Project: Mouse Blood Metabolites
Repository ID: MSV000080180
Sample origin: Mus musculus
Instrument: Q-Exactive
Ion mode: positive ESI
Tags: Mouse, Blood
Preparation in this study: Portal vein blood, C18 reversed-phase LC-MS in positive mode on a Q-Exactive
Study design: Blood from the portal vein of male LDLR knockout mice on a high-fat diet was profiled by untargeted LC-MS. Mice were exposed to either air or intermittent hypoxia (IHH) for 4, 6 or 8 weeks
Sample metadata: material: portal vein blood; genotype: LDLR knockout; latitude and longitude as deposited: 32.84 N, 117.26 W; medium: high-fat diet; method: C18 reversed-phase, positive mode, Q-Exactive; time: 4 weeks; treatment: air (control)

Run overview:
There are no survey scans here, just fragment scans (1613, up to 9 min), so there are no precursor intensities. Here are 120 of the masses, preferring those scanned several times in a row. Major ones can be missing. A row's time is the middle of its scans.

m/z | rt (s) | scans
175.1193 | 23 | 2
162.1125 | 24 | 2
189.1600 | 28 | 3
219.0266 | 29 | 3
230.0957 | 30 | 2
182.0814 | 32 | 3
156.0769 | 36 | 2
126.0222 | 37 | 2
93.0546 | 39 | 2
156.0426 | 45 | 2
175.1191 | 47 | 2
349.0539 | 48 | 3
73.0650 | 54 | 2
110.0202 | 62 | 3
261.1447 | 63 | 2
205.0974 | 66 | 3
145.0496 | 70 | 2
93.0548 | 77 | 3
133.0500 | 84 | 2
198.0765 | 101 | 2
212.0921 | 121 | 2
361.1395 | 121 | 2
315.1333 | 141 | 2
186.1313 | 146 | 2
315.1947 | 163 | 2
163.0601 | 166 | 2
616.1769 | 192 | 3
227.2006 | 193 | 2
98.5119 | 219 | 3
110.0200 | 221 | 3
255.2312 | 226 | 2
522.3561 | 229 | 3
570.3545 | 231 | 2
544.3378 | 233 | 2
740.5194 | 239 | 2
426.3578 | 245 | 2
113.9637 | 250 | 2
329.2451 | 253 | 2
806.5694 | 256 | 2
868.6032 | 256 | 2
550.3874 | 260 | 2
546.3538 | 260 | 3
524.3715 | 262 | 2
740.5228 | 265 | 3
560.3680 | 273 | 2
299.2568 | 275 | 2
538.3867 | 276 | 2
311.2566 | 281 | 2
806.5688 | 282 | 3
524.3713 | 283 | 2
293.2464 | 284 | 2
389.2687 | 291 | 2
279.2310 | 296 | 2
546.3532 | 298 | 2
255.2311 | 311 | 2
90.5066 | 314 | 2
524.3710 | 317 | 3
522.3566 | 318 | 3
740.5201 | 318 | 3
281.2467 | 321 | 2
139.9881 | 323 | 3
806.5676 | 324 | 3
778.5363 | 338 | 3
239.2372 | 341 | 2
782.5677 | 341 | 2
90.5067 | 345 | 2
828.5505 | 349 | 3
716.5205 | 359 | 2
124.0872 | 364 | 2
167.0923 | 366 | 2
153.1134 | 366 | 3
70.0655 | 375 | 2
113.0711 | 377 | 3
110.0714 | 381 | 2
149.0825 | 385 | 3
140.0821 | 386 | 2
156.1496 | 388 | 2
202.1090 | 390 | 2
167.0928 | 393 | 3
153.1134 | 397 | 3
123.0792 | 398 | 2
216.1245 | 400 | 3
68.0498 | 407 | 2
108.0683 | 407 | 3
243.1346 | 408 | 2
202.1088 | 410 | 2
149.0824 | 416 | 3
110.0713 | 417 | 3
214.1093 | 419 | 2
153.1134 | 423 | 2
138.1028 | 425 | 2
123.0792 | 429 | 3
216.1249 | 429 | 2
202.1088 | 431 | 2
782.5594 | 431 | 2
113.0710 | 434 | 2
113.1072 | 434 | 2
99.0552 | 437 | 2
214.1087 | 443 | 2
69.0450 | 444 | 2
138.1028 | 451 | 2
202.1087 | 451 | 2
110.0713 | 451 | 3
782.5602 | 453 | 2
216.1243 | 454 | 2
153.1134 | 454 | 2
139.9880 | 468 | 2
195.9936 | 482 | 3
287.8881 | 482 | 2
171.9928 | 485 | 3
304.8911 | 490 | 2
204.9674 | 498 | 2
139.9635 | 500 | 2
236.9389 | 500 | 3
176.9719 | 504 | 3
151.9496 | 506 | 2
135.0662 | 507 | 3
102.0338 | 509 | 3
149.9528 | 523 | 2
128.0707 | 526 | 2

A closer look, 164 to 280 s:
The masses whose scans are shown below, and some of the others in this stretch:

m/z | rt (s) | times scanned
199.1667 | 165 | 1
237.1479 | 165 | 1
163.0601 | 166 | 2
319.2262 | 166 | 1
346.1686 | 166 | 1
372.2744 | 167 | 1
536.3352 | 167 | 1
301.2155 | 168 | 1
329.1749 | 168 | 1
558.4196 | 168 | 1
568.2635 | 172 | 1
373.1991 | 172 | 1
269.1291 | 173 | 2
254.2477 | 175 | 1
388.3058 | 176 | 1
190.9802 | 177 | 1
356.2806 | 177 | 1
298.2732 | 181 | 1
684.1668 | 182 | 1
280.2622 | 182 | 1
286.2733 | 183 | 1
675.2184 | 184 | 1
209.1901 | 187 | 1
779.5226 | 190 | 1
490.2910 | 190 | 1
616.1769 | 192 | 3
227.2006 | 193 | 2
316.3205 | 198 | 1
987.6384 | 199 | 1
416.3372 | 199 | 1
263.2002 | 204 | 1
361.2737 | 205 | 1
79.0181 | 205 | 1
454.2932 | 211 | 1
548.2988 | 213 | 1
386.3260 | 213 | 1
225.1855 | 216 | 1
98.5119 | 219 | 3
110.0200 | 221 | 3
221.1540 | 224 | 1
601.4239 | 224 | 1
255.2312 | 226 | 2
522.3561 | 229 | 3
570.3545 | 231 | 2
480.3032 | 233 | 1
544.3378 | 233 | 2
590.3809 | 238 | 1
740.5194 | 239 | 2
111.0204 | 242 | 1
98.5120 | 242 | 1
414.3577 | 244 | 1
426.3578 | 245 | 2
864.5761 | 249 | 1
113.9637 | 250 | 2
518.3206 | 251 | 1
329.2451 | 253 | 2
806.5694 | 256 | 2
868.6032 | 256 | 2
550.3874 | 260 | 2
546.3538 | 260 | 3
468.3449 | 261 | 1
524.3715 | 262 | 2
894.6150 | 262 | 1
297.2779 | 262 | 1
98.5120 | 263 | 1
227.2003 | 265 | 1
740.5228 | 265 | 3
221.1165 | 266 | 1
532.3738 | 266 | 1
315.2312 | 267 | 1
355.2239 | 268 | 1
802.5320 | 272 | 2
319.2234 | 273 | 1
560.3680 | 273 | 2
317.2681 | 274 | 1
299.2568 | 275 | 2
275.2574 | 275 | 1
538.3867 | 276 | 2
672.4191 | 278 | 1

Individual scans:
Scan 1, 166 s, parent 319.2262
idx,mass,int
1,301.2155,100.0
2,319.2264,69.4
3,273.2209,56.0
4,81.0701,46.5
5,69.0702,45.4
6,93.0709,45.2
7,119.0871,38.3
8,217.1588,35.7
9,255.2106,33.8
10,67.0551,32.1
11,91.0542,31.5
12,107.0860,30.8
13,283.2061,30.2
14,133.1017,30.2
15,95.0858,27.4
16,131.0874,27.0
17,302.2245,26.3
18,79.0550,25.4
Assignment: Composition C20H31O3+; not identified further.
Peaks: 67.0551 = C5H7+; 69.0702 = C5H9+; 79.0550 = C6H7+; 81.0701 = C6H9+; 91.0542 = C7H7+; 93.0709 = C7H9+; 95.0858 = C7H11+; 107.0860 = C8H11+; 133.1017 = C10H13+; 217.1588 = C15H21O+; 255.2106 = C19H27+; 273.2209 = C19H29O+; 283.2061 = C20H27O+; 301.2155 = C20H29O2+; 302.2245 = C20H30O2+•; 319.2264 = precursor

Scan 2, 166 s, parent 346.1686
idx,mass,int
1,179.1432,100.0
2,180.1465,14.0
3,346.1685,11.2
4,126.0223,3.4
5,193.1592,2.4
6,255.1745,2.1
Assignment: Composition C16H28NO5S+; not identified further.
Peaks: 179.1432 = C12H19O+; 346.1685 = precursor

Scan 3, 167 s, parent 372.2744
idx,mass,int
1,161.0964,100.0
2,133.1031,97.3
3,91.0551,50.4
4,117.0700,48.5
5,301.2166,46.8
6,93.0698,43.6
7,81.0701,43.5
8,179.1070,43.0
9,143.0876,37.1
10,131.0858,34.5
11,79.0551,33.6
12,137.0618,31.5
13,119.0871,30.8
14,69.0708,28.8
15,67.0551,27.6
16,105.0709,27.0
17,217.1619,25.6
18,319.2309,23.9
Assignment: Ion C20H38NO5+, likely [M+NH4]+ of C20H34O5; structure open.
Peaks: 67.0551 = C5H7+; 69.0708 = C5H9+; 79.0551 = C6H7+; 81.0701 = C6H9+; 91.0551 = C7H7+; 93.0698 = C7H9+; 105.0709 = C8H9+; 117.0700 = C9H9+; 131.0858 = C10H11+; 161.0964 = C11H13O+; 179.1070 = C11H15O2+; 301.2166 = C20H29O2+

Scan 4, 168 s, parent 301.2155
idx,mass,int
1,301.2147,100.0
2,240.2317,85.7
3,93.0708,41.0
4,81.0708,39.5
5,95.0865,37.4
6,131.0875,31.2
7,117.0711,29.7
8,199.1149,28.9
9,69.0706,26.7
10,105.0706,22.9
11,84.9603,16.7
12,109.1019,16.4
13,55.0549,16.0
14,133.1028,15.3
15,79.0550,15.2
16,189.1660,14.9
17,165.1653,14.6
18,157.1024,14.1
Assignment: Composition C20H29O2+; not identified further.

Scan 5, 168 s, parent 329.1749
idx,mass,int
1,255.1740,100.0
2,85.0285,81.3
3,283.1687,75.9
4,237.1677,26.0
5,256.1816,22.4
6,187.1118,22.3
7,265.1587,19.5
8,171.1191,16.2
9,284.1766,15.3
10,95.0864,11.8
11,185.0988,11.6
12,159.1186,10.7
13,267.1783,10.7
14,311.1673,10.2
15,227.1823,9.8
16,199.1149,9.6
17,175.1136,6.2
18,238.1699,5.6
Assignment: Composition C20H25O4+; not identified further.
Peaks: 85.0285 = C4H5O2+; 95.0864 = C7H11+; 187.1118 = C13H15O+; 255.1740 = C18H23O+; 256.1816 = C18H24O+•; 265.1587 = C19H21O+; 283.1687 = C19H23O2+; 284.1766 = C19H24O2+•

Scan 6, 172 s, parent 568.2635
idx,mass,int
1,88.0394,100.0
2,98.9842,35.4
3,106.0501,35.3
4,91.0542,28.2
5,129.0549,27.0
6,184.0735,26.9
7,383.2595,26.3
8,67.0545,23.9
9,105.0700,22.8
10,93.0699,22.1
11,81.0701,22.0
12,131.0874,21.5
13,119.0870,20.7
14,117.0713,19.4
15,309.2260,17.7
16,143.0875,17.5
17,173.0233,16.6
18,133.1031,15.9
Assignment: Best ion formula, uncertain: C28H43NO9P+.
Peaks: 67.0545 = C5H7+; 81.0701 = C6H9+; 88.0394 = C3H6NO2+; 91.0542 = C7H7+; 93.0699 = C7H9+; 98.9842 = H4O4P+; 105.0700 = C8H9+; 106.0501 = C3H8NO3+; 129.0549 = C6H9O3+; 184.0735 = C5H15NO4P+; 309.2260 = C15H33O6+; 383.2595 = C25H35O3+

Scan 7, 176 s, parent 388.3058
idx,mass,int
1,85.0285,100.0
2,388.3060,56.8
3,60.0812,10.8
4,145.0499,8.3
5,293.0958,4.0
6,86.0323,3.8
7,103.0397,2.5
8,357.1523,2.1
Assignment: Fragments are those of a acylcarnitine. Mass fits CAR 14:0;O, C21H41NO5, as [M+H]+. The places of the oxygens and of any double bond are not determined.
Peaks: 60.0812 = C3H10N+; 85.0285 = C4H5O2+; 145.0499 = C6H9O4+; 388.3060 = precursor

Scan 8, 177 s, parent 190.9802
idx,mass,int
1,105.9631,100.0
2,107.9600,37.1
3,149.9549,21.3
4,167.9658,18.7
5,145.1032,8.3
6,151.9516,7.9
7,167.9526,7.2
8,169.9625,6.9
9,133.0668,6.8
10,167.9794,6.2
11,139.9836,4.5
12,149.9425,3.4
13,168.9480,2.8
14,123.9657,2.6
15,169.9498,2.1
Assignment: Likely inorganic or metal-containing ion.

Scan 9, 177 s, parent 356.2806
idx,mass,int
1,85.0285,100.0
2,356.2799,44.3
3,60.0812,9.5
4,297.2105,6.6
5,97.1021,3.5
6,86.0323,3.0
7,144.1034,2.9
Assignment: Composition C20H38NO4+; not identified further. Class: Fatty Acyls.
Peaks: 60.0812 = C3H10N+; 85.0285 = C4H5O2+; 356.2799 = precursor

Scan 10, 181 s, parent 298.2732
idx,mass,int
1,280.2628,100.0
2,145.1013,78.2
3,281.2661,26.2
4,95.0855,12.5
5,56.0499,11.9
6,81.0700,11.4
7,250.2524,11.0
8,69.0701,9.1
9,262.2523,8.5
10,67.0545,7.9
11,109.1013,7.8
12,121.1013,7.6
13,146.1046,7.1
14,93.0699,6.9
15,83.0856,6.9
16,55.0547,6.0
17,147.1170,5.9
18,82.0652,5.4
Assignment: A weak lead: SPB 18:2;O2, C18H35NO2, [M+H]+.
Peaks: 55.0547 = C4H7+; 56.0499 = C3H6N+; 67.0545 = C5H7+; 69.0701 = C5H9+; 81.0700 = C6H9+; 82.0652 = C5H8N+; 83.0856 = C6H11+; 93.0699 = C7H9+; 95.0855 = C7H11+; 109.1013 = C8H13+; 121.1013 = C9H13+; 145.1013 = C11H13+; 147.1170 = C11H15+; 250.2524 = C17H32N+; 262.2523 = C18H32N+; 280.2628 = C18H34NO+

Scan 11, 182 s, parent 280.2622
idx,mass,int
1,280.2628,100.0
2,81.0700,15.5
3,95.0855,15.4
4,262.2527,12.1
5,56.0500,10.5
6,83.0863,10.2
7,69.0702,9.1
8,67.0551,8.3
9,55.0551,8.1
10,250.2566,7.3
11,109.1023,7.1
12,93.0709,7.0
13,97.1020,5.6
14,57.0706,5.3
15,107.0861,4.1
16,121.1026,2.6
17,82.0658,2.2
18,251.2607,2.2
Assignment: Appears at about the same time as scan 10, and the two masses fit one molecule, C18H35NO2, as [M+H]+ there and [M+H-H2O]+ here. That would make the ion C18H34NO+.
Peaks: 55.0551 = C4H7+; 56.0500 = C3H6N+; 57.0706 = C4H9+; 67.0551 = C5H7+; 69.0702 = C5H9+; 81.0700 = C6H9+; 82.0658 = C5H8N+; 83.0863 = C6H11+; 93.0709 = C7H9+; 95.0855 = C7H11+; 97.1020 = C7H13+; 107.0861 = C8H11+; 109.1023 = C8H13+; 262.2527 = C18H32N+; 280.2628 = precursor

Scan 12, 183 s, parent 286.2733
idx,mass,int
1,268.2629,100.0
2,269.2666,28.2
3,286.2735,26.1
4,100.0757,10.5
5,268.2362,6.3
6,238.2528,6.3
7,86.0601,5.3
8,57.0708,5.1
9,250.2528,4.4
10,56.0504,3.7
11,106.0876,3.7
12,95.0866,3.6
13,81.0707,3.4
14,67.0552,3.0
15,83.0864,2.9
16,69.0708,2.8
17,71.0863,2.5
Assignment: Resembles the [M+H]+ spectrum of 1-desoxymethylsphinganine (m17:0) (CCCCCCCCCCCCCCCC(O)CN, m/z 272.2948); the precursor differs by +O -H2. That gives C17H35NO2 ([M+H]+). The link is tentative.
Peaks: 69.0708 = C5H9+; 71.0863 = C5H11+; 83.0864 = C6H11+; 268.2629 = C17H34NO+; 286.2735 = precursor

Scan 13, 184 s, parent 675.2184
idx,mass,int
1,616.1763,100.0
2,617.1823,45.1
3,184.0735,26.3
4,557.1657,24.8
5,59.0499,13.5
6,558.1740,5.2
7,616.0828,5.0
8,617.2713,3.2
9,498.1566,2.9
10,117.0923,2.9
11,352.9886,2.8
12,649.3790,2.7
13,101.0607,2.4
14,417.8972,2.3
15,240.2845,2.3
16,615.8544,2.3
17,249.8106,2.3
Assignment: Ranked ion formulas (unconfirmed): C23H39N4O19+ 0.11. Small ions: 59.0499 C3H7O+.

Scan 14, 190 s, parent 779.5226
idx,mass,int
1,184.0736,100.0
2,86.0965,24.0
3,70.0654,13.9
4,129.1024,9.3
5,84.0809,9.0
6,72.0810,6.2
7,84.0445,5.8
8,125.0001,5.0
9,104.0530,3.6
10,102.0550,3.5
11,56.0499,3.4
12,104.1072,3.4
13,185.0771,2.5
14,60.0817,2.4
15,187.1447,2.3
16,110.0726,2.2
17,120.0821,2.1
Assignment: Small ions: 86.0965 C5H12N+, 84.0809 C5H10N+, 84.0445 C4H6NO+, 72.0810 C4H10N+, 70.0654 C4H8N+.

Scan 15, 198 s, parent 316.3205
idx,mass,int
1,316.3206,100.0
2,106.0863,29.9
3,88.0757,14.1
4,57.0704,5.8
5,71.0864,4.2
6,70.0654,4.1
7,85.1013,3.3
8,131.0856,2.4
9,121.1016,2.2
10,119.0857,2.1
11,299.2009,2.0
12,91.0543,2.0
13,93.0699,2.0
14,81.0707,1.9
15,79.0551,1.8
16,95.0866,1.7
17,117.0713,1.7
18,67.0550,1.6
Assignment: Composition C19H42NO2+; not identified further.
Peaks: 57.0704 = C4H9+; 67.0550 = C5H7+; 71.0864 = C5H11+; 79.0551 = C6H7+; 81.0707 = C6H9+; 85.1013 = C6H13+; 93.0699 = C7H9+; 95.0866 = C7H11+; 121.1016 = C9H13+; 316.3206 = precursor

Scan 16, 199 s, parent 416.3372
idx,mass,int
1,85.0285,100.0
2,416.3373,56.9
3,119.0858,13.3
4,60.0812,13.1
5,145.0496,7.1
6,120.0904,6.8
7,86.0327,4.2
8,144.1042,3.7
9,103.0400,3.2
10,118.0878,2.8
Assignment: [M+H]+ of CAR 16:0;O, C23H45NO5 (rule-based lipid annotation). The places of the oxygens and of any double bond are not determined.
Peaks: 60.0812 = C3H10N+; 85.0285 = C4H5O2+; 119.0858 = C9H11+; 145.0496 = C6H9O4+; 416.3373 = precursor

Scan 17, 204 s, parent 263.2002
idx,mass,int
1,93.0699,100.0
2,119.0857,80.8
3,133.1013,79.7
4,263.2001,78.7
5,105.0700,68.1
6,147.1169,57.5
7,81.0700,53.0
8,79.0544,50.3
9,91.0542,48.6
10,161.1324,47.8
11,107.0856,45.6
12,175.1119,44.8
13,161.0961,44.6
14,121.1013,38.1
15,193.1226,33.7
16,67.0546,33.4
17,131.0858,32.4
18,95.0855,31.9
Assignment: Composition C17H27O2+; not identified further.
Peaks: 67.0546 = C5H7+; 79.0544 = C6H7+; 81.0700 = C6H9+; 91.0542 = C7H7+; 93.0699 = C7H9+; 95.0855 = C7H11+; 105.0700 = C8H9+; 107.0856 = C8H11+; 119.0857 = C9H11+; 121.1013 = C9H13+; 131.0858 = C10H11+; 133.1013 = C10H13+; 147.1169 = C11H15+; 161.0961 = C11H13O+; 161.1324 = C12H17+; 175.1119 = C12H15O+; 193.1226 = C12H17O2+; 263.2001 = precursor

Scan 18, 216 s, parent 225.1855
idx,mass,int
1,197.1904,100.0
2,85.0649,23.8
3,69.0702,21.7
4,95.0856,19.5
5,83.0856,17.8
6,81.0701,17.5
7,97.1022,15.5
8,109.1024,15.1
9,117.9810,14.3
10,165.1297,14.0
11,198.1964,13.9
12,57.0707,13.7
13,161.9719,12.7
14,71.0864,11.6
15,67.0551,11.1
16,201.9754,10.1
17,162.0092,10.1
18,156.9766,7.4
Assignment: Composition C14H25O2+; not identified further. Class: Fatty Acyls.
Peaks: 57.0707 = C4H9+; 67.0551 = C5H7+; 69.0702 = C5H9+; 71.0864 = C5H11+; 81.0701 = C6H9+; 83.0856 = C6H11+; 85.0649 = C5H9O+; 95.0856 = C7H11+; 97.1022 = C7H13+; 109.1024 = C8H13+; 197.1904 = C13H25O+

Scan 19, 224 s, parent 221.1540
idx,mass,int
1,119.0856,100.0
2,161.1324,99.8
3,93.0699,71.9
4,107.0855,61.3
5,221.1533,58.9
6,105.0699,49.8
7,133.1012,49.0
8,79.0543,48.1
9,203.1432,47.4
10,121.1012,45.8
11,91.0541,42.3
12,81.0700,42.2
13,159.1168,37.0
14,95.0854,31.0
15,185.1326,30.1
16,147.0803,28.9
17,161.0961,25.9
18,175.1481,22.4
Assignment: Composition C14H21O2+; not identified further.
Peaks: 79.0543 = C6H7+; 81.0700 = C6H9+; 91.0541 = C7H7+; 93.0699 = C7H9+; 95.0854 = C7H11+; 105.0699 = C8H9+; 107.0855 = C8H11+; 119.0856 = C9H11+; 121.1012 = C9H13+; 133.1012 = C10H13+; 147.0803 = C10H11O+; 159.1168 = C12H15+; 161.0961 = C11H13O+; 161.1324 = C12H17+; 175.1481 = C13H19+; 185.1326 = C14H17+; 203.1432 = C14H19O+; 221.1533 = precursor

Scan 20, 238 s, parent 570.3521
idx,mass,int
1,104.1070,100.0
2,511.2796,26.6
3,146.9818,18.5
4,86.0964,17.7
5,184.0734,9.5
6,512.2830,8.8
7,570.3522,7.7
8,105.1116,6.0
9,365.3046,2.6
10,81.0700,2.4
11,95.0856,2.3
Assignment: A weak lead: LPC 20:2, C28H54NO7P, [M+Na]+.
Peaks: 86.0964 = C5H12N+; 104.1070 = C5H14NO+; 146.9818 = C2H5NaO4P+; 511.2796 = C25H45NaO7P+; 570.3522 = precursor

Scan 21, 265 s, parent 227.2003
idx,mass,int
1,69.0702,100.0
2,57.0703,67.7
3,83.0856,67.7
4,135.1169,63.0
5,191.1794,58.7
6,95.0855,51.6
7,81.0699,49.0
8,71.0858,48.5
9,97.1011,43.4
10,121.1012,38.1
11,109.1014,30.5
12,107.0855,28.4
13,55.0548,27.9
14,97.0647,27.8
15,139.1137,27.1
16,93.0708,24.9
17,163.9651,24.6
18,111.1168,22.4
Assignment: Ion C14H27O2+, likely [M+H]+ of C14H26O2; structure open. Class: Fatty Acyls.
Peaks: 55.0548 = C4H7+; 57.0703 = C4H9+; 69.0702 = C5H9+; 71.0858 = C5H11+; 81.0699 = C6H9+; 83.0856 = C6H11+; 93.0708 = C7H9+; 95.0855 = C7H11+; 97.0647 = C6H9O+; 97.1011 = C7H13+; 107.0855 = C8H11+; 109.1014 = C8H13+; 111.1168 = C8H15+; 121.1012 = C9H13+; 191.1794 = C14H23+

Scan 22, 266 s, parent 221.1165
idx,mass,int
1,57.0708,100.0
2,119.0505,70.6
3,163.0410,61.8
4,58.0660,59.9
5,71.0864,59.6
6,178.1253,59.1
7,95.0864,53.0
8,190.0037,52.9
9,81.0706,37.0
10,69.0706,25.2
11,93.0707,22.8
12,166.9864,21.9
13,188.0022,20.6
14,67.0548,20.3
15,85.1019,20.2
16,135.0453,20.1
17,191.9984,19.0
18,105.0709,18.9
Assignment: Composition C13H17O3+; not identified further. This scan alone may not settle the call.

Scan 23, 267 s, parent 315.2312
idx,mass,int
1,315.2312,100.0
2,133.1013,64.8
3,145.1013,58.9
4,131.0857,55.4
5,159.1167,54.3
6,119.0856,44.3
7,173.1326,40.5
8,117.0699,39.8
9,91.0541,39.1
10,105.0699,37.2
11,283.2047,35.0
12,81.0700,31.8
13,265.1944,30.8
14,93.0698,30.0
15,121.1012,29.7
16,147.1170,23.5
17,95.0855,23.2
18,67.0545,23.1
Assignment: A weak lead: FA 20:5;O methyl ester, C21H32O3, [M+H-H2O]+.
Peaks: 67.0545 = C5H7+; 81.0700 = C6H9+; 91.0541 = C7H7+; 93.0698 = C7H9+; 95.0855 = C7H11+; 105.0699 = C8H9+; 117.0699 = C9H9+; 119.0856 = C9H11+; 121.1012 = C9H13+; 131.0857 = C10H11+; 133.1013 = C10H13+; 145.1013 = C11H13+; 147.1170 = C11H15+; 159.1167 = C12H15+; 173.1326 = C13H17+; 265.1944 = C20H25+; 283.2047 = C20H27O+; 315.2312 = precursor

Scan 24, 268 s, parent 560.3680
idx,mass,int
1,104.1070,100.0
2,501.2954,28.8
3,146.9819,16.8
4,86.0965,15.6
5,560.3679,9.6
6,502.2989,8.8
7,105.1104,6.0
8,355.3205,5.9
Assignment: Probably LPC 19:0, C27H56NO7P, as [M+Na]+.
Peaks: 86.0965 = C5H12N+; 104.1070 = C5H14NO+; 146.9819 = C2H5NaO4P+; 355.3205 = C22H43O3+; 501.2954 = C24H47NaO7P+; 560.3679 = precursor

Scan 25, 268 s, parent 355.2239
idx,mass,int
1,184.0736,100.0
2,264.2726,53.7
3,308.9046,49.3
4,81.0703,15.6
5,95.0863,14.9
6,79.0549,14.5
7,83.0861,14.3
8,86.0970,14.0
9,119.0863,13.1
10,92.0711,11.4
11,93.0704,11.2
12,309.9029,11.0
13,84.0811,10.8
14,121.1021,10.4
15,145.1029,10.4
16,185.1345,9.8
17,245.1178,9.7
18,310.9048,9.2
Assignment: Small ions: 121.1021 C9H13+, 119.0863 C9H11+, 95.0863 C7H11+, 93.0704 C7H9+, 92.0711 C3H10NO2+, 86.0970 C5H12N+, 84.0811 C5H10N+, 83.0861 C6H11+, 81.0703 C6H9+, 79.0549 C6H7+.

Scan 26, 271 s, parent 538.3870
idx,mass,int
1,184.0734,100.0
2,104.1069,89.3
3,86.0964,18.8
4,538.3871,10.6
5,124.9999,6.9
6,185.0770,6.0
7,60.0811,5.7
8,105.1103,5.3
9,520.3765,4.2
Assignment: Comes out with scan 24, and the two masses fit one molecule, C27H56NO7P, as [M+Na]+ there and [M+H]+ here. Level 3: LPC 19:0 | C27H56NO7P | [M+H]+. Branching and the place of the chain on the backbone are not determined.
Peaks: 60.0811 = C3H10N+; 86.0964 = C5H12N+; 104.1069 = C5H14NO+; 124.9999 = C2H6O4P+; 184.0734 = C5H15NO4P+; 520.3765 = C27H55NO6P+; 538.3871 = precursor

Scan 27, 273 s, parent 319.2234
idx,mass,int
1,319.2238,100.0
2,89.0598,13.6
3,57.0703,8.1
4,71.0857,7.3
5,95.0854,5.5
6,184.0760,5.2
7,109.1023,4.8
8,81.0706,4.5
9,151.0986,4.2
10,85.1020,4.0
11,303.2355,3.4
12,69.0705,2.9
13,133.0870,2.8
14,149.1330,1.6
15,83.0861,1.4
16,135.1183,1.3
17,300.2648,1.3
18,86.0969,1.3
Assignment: Ranked ion formulas (unconfirmed): C15H31N2O5+ 0.33. Small ions: 149.1330 C11H17+, 109.1023 C8H13+, 95.0854 C7H11+, 89.0598 C4H9O2+, 86.0969 C5H12N+, 85.1020 C6H13+, 83.0861 C6H11+, 81.0706 C6H9+, 71.0857 C5H11+, 69.0705 C5H9+, 57.0703 C4H9+.

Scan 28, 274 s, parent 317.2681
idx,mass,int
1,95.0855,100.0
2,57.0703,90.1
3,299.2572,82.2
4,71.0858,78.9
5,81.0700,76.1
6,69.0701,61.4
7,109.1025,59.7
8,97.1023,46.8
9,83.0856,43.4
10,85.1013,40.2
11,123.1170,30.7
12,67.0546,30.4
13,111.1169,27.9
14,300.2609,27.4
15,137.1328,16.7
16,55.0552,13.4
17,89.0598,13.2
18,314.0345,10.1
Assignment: A weak lead: MG 15:0, C18H36O4, [M+H]+.
Peaks: 55.0552 = C4H7+; 57.0703 = C4H9+; 67.0546 = C5H7+; 69.0701 = C5H9+; 71.0858 = C5H11+; 81.0700 = C6H9+; 83.0856 = C6H11+; 85.1013 = C6H13+; 95.0855 = C7H11+; 97.1023 = C7H13+; 111.1169 = C8H15+; 123.1170 = C9H15+; 137.1328 = C10H17+; 299.2572 = C18H35O3+

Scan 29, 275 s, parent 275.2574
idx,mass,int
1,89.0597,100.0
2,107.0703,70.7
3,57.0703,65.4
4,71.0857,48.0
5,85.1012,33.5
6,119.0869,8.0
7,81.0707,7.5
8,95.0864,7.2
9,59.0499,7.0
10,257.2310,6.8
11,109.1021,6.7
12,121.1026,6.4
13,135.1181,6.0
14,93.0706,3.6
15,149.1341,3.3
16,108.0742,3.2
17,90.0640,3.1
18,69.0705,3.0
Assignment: [M+H]+ of C16H34O3; probably 2-(2-dodecoxyethoxy)ethanol, CCCCCCCCCCCCOCCOCCO or a near isomer. Class: Organooxygen compounds.
Peaks: 57.0703 = C4H9+; 59.0499 = C3H7O+; 71.0857 = C5H11+; 81.0707 = C6H9+; 85.1012 = C6H13+; 95.0864 = C7H11+; 107.0703 = C4H11O3+; 109.1021 = C8H13+

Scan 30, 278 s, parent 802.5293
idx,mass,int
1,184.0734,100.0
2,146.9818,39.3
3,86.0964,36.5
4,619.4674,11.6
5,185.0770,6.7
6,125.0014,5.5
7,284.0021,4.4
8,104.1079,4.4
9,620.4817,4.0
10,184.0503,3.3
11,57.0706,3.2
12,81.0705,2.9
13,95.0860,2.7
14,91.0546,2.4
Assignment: Best ion formula, uncertain: C44H78NNaO8P+. Class: Glycerophospholipids.
Peaks: 86.0964 = C5H12N+; 104.1079 = C5H14NO+; 146.9818 = C2H5NaO4P+

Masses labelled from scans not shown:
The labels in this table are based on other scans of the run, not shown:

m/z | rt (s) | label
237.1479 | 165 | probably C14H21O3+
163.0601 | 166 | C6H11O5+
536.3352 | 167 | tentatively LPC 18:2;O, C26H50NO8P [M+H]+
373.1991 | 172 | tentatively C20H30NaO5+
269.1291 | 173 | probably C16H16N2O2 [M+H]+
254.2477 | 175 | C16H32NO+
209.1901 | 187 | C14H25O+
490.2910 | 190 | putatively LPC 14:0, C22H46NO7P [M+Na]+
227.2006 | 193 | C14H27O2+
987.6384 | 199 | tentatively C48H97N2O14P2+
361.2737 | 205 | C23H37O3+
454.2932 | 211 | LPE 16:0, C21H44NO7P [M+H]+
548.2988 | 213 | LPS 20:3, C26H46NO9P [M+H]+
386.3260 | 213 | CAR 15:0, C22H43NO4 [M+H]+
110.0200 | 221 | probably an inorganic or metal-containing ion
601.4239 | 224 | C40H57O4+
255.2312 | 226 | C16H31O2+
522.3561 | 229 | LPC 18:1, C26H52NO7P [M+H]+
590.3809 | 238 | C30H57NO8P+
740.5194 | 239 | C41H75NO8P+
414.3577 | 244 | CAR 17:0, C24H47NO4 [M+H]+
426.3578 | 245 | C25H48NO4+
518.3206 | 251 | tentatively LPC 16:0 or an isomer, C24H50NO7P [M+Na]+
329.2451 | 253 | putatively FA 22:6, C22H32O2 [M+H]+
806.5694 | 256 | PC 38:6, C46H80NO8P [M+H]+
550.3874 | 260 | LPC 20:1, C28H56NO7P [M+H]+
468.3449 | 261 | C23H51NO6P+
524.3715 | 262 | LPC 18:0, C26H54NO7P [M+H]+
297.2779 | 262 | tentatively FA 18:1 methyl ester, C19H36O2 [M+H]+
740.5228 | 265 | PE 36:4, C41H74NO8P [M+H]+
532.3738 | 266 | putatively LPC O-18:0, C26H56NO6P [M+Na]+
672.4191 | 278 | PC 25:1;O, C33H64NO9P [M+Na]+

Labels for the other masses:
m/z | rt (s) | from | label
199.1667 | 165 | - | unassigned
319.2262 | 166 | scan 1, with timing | probably [M+H-2H2O]+ of the molecule that gives 372.2744 (C20H34O5)
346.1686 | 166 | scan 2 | C16H28NO5S+
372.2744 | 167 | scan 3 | probably C20H34O5 [M+NH4]+
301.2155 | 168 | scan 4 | probably C20H29O2+
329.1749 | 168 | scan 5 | C20H25O4+
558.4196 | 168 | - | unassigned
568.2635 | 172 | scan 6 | tentatively C28H43NO9P+
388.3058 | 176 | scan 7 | CAR 14:0;O, C21H41NO5 [M+H]+
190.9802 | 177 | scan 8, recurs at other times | probably an inorganic or metal-containing ion (perhaps background, or a peak's tail)
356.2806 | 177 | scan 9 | C20H38NO4+
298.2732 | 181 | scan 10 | tentatively SPB 18:2;O2, C18H35NO2 [M+H]+
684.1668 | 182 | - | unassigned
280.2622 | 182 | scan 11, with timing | probably [M+H-H2O]+ of the molecule that gives 298.2732 (tentatively SPB 18:2;O2)
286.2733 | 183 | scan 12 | probably C17H35NO2 [M+H]+
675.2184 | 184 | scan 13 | unassigned
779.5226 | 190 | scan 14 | unassigned
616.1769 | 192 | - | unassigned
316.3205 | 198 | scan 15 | C19H42NO2+
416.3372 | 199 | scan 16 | CAR 16:0;O, C23H45NO5 [M+H]+
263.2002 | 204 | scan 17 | C17H27O2+
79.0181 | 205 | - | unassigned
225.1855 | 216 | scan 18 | C14H25O2+
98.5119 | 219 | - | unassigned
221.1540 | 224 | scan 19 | C14H21O2+
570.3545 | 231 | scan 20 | tentatively LPC 20:2, C28H54NO7P [M+Na]+
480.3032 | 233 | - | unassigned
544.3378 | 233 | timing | probably [M+Na]+ of the molecule that gives 522.3561 (LPC 18:1)
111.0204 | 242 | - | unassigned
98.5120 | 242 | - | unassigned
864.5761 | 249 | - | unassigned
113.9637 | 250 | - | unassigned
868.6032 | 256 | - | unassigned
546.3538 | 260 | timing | probably [M+Na]+ of the molecule that gives 524.3715 (LPC 18:0)
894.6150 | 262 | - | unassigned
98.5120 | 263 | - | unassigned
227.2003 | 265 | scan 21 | probably C14H26O2 [M+H]+
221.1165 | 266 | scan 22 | probably C13H17O3+
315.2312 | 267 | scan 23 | tentatively FA 20:5;O methyl ester, C21H32O3 [M+H-H2O]+
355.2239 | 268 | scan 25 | unassigned
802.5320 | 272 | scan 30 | tentatively C44H78NNaO8P+
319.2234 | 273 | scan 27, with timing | probably [M+2Na-H]+ of the molecule that gives 275.2574 (likely 2-(2-dodecoxyethoxy)ethanol or an isomer), usually a lab contaminant
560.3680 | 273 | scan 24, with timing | probably [M+Na]+ of the molecule that gives 538.3867 (LPC 19:0)
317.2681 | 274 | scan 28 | tentatively MG 15:0, C18H36O4 [M+H]+
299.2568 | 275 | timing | probably [M+H-H2O]+ of the molecule that gives 317.2681 (tentatively MG 15:0)
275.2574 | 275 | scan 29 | likely 2-(2-dodecoxyethoxy)ethanol or an isomer, C16H34O3 [M+H]+, usually a lab contaminant
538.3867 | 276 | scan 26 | LPC 19:0, C27H56NO7P [M+H]+

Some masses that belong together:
- At 167 s, 2 masses probably come from one molecule, C20H34O5: 372.2744 [M+NH4]+ and 319.2262 [M+H-2H2O]+.
- At 181 s, 2 masses probably come from one molecule, tentatively SPB 18:2;O2 (C18H35NO2): 298.2732 [M+H]+ and 280.2622 [M+H-H2O]+.
- At 229 s, 2 masses probably come from one molecule, LPC 18:1 (C26H52NO7P): 522.3561 [M+H]+ and 544.3378 [M+Na]+.
- At 262 s, 2 masses probably come from one molecule, LPC 18:0 (C26H54NO7P): 524.3715 [M+H]+ and 546.3538 [M+Na]+.
- At 274 s, 2 masses probably come from one molecule, tentatively MG 15:0 (C18H36O4): 317.2681 [M+H]+ and 299.2568 [M+H-H2O]+.
- At 275 s, 2 masses probably come from one molecule, likely 2-(2-dodecoxyethoxy)ethanol or an isomer (C16H34O3), usually a lab contaminant: 275.2574 [M+H]+ and 319.2234 [M+2Na-H]+.
- At 276 s, 2 masses probably come from one molecule, LPC 19:0 (C27H56NO7P): 538.3867 [M+H]+ and 560.3680 [M+Na]+.